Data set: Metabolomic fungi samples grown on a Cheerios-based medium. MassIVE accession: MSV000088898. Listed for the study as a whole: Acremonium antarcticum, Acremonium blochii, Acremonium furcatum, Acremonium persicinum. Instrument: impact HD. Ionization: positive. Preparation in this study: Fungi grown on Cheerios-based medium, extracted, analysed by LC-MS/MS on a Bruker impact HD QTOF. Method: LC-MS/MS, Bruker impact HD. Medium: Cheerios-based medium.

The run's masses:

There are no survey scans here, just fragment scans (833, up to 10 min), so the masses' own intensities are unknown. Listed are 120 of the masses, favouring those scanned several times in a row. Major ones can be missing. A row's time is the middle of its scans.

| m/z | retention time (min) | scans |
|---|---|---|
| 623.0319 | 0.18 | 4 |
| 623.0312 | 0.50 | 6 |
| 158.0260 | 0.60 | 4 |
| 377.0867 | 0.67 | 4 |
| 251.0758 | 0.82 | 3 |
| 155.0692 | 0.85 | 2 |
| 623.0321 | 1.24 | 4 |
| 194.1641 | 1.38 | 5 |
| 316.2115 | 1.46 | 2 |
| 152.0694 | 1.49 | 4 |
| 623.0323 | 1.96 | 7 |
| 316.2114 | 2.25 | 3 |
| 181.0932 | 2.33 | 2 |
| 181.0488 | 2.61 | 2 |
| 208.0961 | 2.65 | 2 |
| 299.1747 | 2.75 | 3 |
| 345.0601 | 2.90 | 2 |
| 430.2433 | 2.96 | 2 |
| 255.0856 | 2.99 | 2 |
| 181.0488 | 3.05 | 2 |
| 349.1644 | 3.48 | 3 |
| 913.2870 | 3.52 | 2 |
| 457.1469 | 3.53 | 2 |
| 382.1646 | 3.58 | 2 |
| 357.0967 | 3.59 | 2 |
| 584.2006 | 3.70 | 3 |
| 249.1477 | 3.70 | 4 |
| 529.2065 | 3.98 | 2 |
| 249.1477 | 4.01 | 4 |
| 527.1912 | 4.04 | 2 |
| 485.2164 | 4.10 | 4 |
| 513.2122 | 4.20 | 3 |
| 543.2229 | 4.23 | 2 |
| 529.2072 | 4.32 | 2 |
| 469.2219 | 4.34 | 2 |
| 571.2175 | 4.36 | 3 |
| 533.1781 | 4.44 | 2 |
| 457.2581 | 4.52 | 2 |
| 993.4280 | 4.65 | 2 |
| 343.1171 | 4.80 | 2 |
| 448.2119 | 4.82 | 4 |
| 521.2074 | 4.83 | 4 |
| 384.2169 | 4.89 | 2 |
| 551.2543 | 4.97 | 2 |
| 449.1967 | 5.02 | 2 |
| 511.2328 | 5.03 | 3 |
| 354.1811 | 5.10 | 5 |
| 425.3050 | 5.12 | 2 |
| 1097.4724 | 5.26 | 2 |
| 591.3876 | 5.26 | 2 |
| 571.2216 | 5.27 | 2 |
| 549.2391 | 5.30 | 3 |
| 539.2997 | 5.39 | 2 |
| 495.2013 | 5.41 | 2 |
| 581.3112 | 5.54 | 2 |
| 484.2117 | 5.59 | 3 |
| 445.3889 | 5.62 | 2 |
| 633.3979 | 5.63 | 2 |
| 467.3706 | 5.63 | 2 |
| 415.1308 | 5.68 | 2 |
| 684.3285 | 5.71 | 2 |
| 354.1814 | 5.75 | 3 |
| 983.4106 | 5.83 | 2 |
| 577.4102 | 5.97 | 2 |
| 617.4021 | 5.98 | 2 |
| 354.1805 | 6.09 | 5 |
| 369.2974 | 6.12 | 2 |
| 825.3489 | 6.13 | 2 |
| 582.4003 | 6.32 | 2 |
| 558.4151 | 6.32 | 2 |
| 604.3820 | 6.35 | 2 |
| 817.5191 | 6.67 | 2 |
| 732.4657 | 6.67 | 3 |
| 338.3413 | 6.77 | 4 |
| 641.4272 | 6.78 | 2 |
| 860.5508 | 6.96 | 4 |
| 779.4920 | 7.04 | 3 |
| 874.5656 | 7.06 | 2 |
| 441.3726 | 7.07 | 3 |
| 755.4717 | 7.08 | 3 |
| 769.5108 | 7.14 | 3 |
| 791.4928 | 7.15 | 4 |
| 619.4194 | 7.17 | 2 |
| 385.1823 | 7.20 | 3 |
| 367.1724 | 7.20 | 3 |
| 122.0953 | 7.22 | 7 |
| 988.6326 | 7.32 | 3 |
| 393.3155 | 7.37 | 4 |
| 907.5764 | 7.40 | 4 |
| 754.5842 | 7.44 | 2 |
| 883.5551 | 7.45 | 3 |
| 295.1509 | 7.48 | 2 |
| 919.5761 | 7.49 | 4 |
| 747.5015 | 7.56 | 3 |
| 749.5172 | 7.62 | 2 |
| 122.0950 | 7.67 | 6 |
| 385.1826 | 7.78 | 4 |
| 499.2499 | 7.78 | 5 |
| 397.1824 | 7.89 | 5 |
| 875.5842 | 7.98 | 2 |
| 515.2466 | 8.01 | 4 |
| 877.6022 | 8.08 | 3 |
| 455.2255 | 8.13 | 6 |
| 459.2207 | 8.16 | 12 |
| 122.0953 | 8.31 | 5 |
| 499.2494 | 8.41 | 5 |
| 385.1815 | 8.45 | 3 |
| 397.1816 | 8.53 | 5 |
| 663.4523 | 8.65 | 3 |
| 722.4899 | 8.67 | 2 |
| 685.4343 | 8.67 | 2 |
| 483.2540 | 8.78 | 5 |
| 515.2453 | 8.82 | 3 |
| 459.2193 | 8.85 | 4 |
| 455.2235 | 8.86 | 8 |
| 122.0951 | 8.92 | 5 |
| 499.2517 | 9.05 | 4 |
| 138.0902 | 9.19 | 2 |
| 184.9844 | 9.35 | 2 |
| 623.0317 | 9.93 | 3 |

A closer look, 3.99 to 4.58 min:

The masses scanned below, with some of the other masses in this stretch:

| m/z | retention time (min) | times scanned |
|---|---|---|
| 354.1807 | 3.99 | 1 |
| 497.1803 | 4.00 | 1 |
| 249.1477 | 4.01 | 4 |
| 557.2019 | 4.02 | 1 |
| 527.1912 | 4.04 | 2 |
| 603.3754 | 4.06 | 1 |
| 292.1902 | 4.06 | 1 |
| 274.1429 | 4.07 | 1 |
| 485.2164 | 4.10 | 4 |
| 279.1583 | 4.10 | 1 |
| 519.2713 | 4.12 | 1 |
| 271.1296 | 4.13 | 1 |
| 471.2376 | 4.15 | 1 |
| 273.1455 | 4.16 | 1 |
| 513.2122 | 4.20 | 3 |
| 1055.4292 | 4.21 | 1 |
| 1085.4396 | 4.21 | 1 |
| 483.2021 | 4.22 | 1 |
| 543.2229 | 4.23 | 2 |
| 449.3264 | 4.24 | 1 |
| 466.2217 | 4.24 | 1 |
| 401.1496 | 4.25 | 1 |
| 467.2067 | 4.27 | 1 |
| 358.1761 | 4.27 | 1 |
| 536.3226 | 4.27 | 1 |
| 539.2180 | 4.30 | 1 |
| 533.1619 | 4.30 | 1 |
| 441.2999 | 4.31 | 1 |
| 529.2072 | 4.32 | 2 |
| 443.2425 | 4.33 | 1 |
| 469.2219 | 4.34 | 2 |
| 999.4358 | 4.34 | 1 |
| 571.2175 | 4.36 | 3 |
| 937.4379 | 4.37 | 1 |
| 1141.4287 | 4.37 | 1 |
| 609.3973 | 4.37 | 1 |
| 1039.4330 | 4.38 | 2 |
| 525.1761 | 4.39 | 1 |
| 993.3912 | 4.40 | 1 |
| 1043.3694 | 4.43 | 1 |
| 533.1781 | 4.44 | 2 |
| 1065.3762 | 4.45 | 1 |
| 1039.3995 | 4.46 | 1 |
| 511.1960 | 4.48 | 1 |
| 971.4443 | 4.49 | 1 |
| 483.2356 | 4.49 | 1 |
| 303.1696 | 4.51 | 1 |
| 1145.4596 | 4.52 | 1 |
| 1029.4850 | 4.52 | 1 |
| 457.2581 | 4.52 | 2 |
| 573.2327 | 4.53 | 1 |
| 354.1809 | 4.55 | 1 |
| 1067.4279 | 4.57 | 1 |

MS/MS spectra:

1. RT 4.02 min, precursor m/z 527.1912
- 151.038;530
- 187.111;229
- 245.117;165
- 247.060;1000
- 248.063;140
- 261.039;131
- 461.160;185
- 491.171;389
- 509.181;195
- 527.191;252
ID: Best ion formula, uncertain: C28H31O10+. This scan alone may not settle the call.

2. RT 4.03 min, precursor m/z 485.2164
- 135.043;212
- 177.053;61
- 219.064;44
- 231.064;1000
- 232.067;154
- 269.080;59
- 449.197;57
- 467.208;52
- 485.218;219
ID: Ion C27H33O8+, likely [M+H]+ of C27H32O8; structure open.
Peak assignments: 485.218 = C27H33O8+ precursor; 269.080 = C16H13O4+; 231.064 = C13H11O4+; 219.064 = C12H11O4+; 177.053 = C10H9O3+; 135.043 = C8H7O2+
Chance of each structure for C27H32O8 [M+H]+: Arisugacin O, COc1ccc(-c2cc3c(c(=O)o2)CC2(O)C(C)(CCC4(O)C(C)(C)C(O)CC(=O)C24C)O3)cc1, p=0.16; Isoterreulactone A, COc1ccc(-c2cc3c(c(=O)o2)CC2(O)C(C)(CCC4(O)C(C)(C)OC(=O)CCC42C)O3)cc1, p=0.07; COc1ccc(-c2cc3c(c(=O)o2)CC2C(C)(CCC4(O)C(C)(C)OC(=O)C(O)CC24C)O3)cc1, p=0.03; not listed, p=0.74

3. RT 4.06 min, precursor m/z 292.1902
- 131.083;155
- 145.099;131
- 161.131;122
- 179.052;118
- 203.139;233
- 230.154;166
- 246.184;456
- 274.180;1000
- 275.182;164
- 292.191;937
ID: Precursor loses CH2O2 to 246.184. Low-mass fragments fit 161.131 C12H17+.

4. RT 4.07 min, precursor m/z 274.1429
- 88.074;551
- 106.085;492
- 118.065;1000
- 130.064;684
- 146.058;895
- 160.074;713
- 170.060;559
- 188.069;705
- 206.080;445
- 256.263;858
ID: Ion C16H20NO3+, likely [M+H]+ of C16H19NO3; structure open.
Peak assignments: 206.080 = C11H12NO3+ (loss of C5H8); 188.069 = C11H10NO2+ (loss of C5H10O); 160.074 = C10H10NO+; 146.058 = C9H8NO+; 130.064 = C9H8N+; 118.065 = C8H8N+; 106.085 = C4H12NO2+

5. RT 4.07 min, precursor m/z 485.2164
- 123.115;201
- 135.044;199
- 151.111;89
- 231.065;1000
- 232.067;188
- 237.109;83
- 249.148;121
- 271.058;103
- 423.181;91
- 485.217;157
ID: Best ion formula, uncertain: C27H33O8+.
Peak assignments: 271.058 = C15H11O5+; 249.148 = C15H21O3+; 237.109 = C13H17O4+; 231.065 = C13H11O4+; 151.111 = C10H15O+; 135.044 = C8H7O2+; 123.115 = C9H15+
Chance of each structure for C27H32O8 [M+H]+: COc1ccc(-c2cc3c(c(=O)o2)CC2C(C)(CCC4(O)C(C)(C)OC(=O)C(O)CC24C)O3)cc1, p=0.15; Arisugacin O, COc1ccc(-c2cc3c(c(=O)o2)CC2(O)C(C)(CCC4(O)C(C)(C)C(O)CC(=O)C24C)O3)cc1, p=0.08; COc1ccc(-c2cc3c(c(=O)o2)CC2C(C)(CCC45OC(O)(OC4(C)C)C(O)CC25C)O3)cc1, p=0.07; not listed, p=0.70

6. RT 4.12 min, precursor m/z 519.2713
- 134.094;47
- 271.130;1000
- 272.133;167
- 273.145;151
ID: Composition C30H40NaO6+; not identified further.

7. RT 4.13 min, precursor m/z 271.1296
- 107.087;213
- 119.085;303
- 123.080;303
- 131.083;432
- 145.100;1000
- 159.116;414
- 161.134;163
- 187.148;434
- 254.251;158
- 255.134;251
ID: Composition C15H20NaO3+; not identified further.
Peak assignments: 159.116 = C12H15+; 145.100 = C11H13+; 123.080 = C8H11O+; 119.085 = C9H11+

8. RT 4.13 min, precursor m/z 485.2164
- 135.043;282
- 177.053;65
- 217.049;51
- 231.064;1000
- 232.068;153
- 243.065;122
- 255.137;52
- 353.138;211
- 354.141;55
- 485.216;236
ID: Ion C27H33O8+, likely [M+H]+ of C27H32O8; structure open.
Peak assignments: 485.216 = C27H33O8+ precursor; 255.137 = C17H19O2+; 231.064 = C13H11O4+; 217.049 = C12H9O4+; 177.053 = C10H9O3+; 135.043 = C8H7O2+
Chance of each structure for C27H32O8 [M+H]+: Arisugacin O, COc1ccc(-c2cc3c(c(=O)o2)CC2(O)C(C)(CCC4(O)C(C)(C)C(O)CC(=O)C24C)O3)cc1, p=0.16; Isoterreulactone A, COc1ccc(-c2cc3c(c(=O)o2)CC2(O)C(C)(CCC4(O)C(C)(C)OC(=O)CCC42C)O3)cc1, p=0.07; COc1ccc(-c2cc3c(c(=O)o2)CC2C(C)(CCC4(O)C(C)(C)OC(=O)C(O)CC24C)O3)cc1, p=0.03; not listed, p=0.74

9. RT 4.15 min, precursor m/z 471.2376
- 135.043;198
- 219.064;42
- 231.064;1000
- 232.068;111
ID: Composition C27H35O7+; not identified further. Class: Naphthopyrans.
Peak assignments: 231.064 = C13H11O4+; 219.064 = C12H11O4+; 135.043 = C8H7O2+

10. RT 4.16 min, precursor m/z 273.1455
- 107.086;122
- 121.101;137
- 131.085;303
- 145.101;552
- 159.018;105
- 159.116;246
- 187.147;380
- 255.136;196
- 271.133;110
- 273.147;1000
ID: Low-mass fragments fit 159.116 C12H15+, 131.085 C10H11+, 121.101 C9H13+.

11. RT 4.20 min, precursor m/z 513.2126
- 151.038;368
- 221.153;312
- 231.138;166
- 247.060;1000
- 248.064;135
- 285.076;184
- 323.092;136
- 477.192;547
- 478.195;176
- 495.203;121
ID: Precursor ion composition C24H27F2N8O3+; no structure assigned.
Peak assignments: 495.203 = C24H25F2N8O2+ (loss of H2O); 477.192 = C24H23F2N8O+ (loss of 2 H2O); 231.138 = C12H20FO3+; 151.038 = C8H7O3+

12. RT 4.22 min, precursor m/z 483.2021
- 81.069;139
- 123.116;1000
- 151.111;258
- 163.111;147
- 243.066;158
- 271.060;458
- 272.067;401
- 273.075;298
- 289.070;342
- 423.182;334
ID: Low-mass fragments fit 163.111 C11H15O+, 151.111 C10H15O+, 123.116 C9H15+, 81.069 C6H9+. Tentative formulas, best first: C28H27N4O4+, score 0.16.

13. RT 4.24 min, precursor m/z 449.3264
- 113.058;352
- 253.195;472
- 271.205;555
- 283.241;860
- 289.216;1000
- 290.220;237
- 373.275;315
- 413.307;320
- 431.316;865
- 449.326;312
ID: Ion C27H45O5+, likely [M+H]+ of C27H44O5; structure open.

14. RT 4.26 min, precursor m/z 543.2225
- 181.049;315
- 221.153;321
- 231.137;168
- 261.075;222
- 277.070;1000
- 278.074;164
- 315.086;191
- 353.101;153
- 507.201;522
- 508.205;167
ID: Tentative formulas, best first: C30H31N4O6+, score 0.13.

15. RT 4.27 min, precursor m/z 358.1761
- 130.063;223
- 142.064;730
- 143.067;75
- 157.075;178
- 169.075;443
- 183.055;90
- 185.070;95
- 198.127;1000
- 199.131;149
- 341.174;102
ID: [M+H]+ of C19H23N3O4; best candidate, uncertain: Terezine E, CC(C)=CCc1cccc2c(CC(=NO)C(=O)NC(C)C(=O)O)c[nH]c12.
Peak assignments: 198.127 = C14H16N+; 185.070 = C11H9N2O+; 169.075 = C11H9N2+; 157.075 = C10H9N2+; 142.064 = C10H8N+
Chance of each structure for C19H23N3O4 [M+H]+: Terezine E, CC(C)=CCc1cccc2c(CC(=NO)C(=O)NC(C)C(=O)O)c[nH]c12, p=0.52; not listed, p=0.48

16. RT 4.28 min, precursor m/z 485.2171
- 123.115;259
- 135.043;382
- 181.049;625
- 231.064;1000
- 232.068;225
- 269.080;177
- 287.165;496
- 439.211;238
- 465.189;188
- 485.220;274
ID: Ion C27H33O8+, likely [M+H]+ of C27H32O8; structure open. This scan alone may not settle the call.
Peak assignments: 269.080 = C16H13O4+; 231.064 = C13H11O4+; 181.049 = C9H9O4+; 135.043 = C8H7O2+; 123.115 = C9H15+
Chance of each structure for C27H32O8 [M+H]+: Arisugacin O, COc1ccc(-c2cc3c(c(=O)o2)CC2(O)C(C)(CCC4(O)C(C)(C)C(O)CC(=O)C24C)O3)cc1, p=0.13; Isoterreulactone A, COc1ccc(-c2cc3c(c(=O)o2)CC2(O)C(C)(CCC4(O)C(C)(C)OC(=O)CCC42C)O3)cc1, p=0.06; COc1ccc(-c2cc3c(c(=O)o2)CC2C(C)(CCC4(O)C(C)(C)OC(=O)C(O)CC24C)O3)cc1, p=0.03; not listed, p=0.78

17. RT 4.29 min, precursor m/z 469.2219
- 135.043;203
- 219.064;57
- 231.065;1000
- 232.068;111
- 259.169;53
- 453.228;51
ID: Ion C27H33O7+, likely [M+H]+ of C27H32O7; structure open.
Peak assignments: 231.065 = C13H11O4+; 219.064 = C12H11O4+; 135.043 = C8H7O2+
Chance of each structure for C27H32O7 [M+H]+: Terreulactone C, COc1ccc(-c2cc3c(c(=O)o2)CC2(O)C(C)(CCC4(O)C(C)(C)C(=O)CCC24C)O3)cc1, p=0.27; COc1ccc(-c2cc3c(c(=O)o2)CC2(O)C(C)(CCC4(O)C(C)(C)CCC(=O)C42C)O3)cc1, p=0.09; Yaminterritrem B, COc1ccc(-c2cc(=O)c3c(o2)OC2(C)CCC4(O)C5(CCC(O)(OC5)C4(C)C)C2C3)cc1, p=0.07; COc1ccc(-c2cc3c(c(=O)o2)CC2C(C)(CCC4(O)C(C)(C)C(O)CC(=O)C24C)O3)cc1, p=0.05; not listed, p=0.52

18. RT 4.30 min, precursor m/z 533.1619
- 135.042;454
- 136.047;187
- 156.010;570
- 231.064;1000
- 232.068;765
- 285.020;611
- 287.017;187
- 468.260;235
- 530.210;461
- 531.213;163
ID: Not annotated.

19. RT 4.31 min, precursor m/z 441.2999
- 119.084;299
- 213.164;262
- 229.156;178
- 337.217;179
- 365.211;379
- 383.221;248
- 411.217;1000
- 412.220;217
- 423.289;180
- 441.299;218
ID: Precursor loses H2O to 423.289. Low-mass fragments fit 119.084 C9H11+.

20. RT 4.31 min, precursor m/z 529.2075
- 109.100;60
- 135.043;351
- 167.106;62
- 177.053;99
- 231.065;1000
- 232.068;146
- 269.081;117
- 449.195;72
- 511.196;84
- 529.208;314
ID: Ion C28H33O10+, likely [M+H]+ of C28H32O10; structure open.
Peak assignments: 529.208 = C28H33O10+ precursor; 231.065 = C13H11O4+; 177.053 = C10H9O3+; 167.106 = C10H15O2+; 135.043 = C8H7O2+; 109.100 = C8H13+

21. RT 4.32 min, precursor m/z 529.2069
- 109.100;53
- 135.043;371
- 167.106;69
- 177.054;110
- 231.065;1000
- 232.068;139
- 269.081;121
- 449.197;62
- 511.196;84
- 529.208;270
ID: Ion C28H33O10+, likely [M+H]+ of C28H32O10; structure open.
Peak assignments: 529.208 = C28H33O10+ precursor; 231.065 = C13H11O4+; 177.054 = C10H9O3+; 167.106 = C10H15O2+; 135.043 = C8H7O2+; 109.100 = C8H13+

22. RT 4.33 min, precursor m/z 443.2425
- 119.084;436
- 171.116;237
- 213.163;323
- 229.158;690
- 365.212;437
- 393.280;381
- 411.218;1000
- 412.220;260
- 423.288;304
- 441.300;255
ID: Best ion formula, uncertain: C26H35O6+.
Peak assignments: 229.158 = C16H21O+; 213.163 = C16H21+; 171.116 = C13H15+; 119.084 = C9H11+

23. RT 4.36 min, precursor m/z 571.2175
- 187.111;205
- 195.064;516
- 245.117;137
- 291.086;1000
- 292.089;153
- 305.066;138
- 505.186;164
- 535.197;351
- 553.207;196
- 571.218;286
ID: Tentative formulas, best first: C27H39O11S+, score 0.28.

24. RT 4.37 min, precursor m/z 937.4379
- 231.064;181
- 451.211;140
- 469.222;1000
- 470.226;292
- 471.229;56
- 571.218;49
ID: Elutes with scan 17, and the two masses fit one molecule, C27H32O7, as [M+H]+ there and [2M+H]+ here. The ion is then C54H65O14+.
Peak assignments: 469.222 = C20H37O12+; 451.211 = C20H35O11+; 231.064 = C13H11O4+

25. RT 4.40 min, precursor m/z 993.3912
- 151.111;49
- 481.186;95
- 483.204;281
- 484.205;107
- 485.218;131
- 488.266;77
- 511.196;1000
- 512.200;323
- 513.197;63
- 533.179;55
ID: Best ion formula, uncertain: C48H65O22+.
Peak assignments: 513.197 = C17H37O17+; 511.196 = C21H35O14+; 485.218 = C20H37O13+; 484.205 = C27H32O8+•; 481.186 = C20H33O13+; 151.111 = C10H15O+

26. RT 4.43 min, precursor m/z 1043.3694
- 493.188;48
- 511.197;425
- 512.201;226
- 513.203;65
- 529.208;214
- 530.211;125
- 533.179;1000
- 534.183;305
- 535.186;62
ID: Best ion formula, uncertain: C56H60NaO18+. Another ion of the same compound would help confirm this. Much of the strong signal is not assigned to this ion.

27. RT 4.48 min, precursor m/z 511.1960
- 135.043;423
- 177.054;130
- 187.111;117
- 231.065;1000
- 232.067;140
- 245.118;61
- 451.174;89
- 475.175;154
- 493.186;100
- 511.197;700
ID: Unknown.

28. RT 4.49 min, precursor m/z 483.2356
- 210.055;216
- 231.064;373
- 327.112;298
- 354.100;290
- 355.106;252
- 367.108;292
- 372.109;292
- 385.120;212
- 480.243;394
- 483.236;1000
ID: Unassigned.

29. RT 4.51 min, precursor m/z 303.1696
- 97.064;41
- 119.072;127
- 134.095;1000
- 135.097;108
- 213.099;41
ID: Ion C17H23N2O3+, likely [M+H]+ of C17H22N2O3; structure open.
Peak assignments: 213.099 = C13H13N2O+ (loss of C4H10O2); 134.095 = C9H12N+; 119.072 = C8H9N+•; 97.064 = C6H9O+

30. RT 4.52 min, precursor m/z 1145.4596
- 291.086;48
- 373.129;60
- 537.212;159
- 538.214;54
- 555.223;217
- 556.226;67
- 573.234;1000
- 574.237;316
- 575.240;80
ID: Composition C60H73O22+; not identified further. Another ion of the same compound would help confirm this. Much of the strong signal is not assigned to this ion.

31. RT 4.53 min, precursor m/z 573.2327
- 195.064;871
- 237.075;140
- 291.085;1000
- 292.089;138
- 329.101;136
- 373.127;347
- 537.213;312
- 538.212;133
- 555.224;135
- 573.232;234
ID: Composition C30H37O11+; not identified further.
Peak assignments: 573.232 = C30H37O11+ precursor; 538.212 = C30H34O9+•; 373.127 = C20H21O7+; 329.101 = C18H17O6+; 291.085 = C15H15O6+; 237.075 = C12H13O5+; 195.064 = C10H11O4+

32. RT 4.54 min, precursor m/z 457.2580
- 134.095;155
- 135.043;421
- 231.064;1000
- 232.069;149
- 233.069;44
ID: [M+H]+ of C27H36O6; best candidate, uncertain: COc1ccc(-c2cc(O)c(CC=C(C)CCC=C(C)CCC(O)C(C)(C)O)c(=O)o2)cc1.
Peak assignments: 231.064 = C13H11O4+; 135.043 = C8H7O2+
Chance of each structure for C27H36O6 [M+H]+: COc1ccc(-c2cc(O)c(CC=C(C)CCC=C(C)CCC(O)C(C)(C)O)c(=O)o2)cc1, p=0.61; not listed, p=0.39

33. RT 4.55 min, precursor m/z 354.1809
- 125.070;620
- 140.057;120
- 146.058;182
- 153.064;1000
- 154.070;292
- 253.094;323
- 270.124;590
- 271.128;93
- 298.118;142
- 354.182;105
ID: Ion C20H24N3O3+, likely [M+H]+ of C20H23N3O3; structure open. Class: Indoles and derivatives.
Peak assignments: 354.182 = C20H24N3O3+ precursor; 270.124 = C17H18O3+•; 253.094 = C15H13N2O2+; 153.064 = C7H9N2O2+; 146.058 = C9H8NO+; 140.057 = C6H8N2O2+•; 125.070 = C6H9N2O+
Chance of each structure for C20H23N3O3 [M+H]+: Astepyrazinol B, COc1nc(C)c(=O)[nH]c1CC1C(=O)Nc2c(CC=C(C)C)cccc21, p=0.40; not listed, p=0.60

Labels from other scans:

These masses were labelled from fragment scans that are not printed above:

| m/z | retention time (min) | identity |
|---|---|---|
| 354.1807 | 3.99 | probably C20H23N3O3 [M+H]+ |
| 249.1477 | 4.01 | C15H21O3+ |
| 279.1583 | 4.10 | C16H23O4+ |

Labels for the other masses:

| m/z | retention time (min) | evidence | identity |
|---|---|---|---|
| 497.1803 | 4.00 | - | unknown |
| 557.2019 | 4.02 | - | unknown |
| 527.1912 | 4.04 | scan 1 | tentatively C28H31O10+ |
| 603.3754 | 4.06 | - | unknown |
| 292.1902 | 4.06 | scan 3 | unknown |
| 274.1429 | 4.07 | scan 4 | probably C16H19NO3 [M+H]+ |
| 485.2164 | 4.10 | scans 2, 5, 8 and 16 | probably C27H32O8 [M+H]+ |
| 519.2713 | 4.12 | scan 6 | C30H40NaO6+ |
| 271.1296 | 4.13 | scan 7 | C15H20NaO3+ |
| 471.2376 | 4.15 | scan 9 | C27H35O7+ |
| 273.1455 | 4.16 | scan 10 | unknown |
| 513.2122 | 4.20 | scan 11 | C24H27F2N8O3+ |
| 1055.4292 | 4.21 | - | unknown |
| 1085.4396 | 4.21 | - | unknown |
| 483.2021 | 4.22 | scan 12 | unknown |
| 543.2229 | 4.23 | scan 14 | unknown |
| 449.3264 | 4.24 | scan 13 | probably C27H44O5 [M+H]+ |
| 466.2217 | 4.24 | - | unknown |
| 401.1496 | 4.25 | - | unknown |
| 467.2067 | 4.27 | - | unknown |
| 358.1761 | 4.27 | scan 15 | tentatively Terezine E, C19H23N3O4 [M+H]+ |
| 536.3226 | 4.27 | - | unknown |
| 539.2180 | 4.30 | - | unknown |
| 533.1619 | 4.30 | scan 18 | unknown |
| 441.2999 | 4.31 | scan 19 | unknown |
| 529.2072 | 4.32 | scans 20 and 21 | probably C28H32O10 [M+H]+ |
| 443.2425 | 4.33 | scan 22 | tentatively C26H35O6+ |
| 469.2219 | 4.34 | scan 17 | probably C27H32O7 [M+H]+ |
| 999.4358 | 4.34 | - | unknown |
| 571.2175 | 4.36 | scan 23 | unknown |
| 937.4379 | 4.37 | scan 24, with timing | probably [2M+H]+ of the molecule that gives 469.2219 (C27H32O7) |
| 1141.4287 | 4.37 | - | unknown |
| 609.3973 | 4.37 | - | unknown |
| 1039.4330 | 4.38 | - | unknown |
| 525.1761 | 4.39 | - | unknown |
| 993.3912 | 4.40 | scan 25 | tentatively C48H65O22+ |
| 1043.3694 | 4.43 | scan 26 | tentatively C56H60NaO18+ (the spectrum may be mixed) |
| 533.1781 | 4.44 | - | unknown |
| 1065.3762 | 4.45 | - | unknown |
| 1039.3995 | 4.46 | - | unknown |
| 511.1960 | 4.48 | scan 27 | unknown |
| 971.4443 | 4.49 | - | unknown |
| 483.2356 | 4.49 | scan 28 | unknown |
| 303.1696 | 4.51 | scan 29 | probably C17H22N2O3 [M+H]+ |
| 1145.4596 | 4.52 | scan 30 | probably C60H73O22+ (the spectrum may be mixed) |
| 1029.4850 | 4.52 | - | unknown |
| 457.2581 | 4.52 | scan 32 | tentatively COc1ccc(-c2cc(O)c(CC=C(C)CCC=C(C)CCC(O)C(C)(C)O)c(=O)o2)cc1, C27H36O6 [M+H]+ |
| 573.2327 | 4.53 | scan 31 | C30H37O11+ |
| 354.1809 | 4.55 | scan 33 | probably C20H23N3O3 [M+H]+ |
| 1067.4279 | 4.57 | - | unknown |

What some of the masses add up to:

- At 4.34 min, 2 masses probably come from one molecule, C27H32O7: 469.2219 [M+H]+ and 937.4379 [2M+H]+.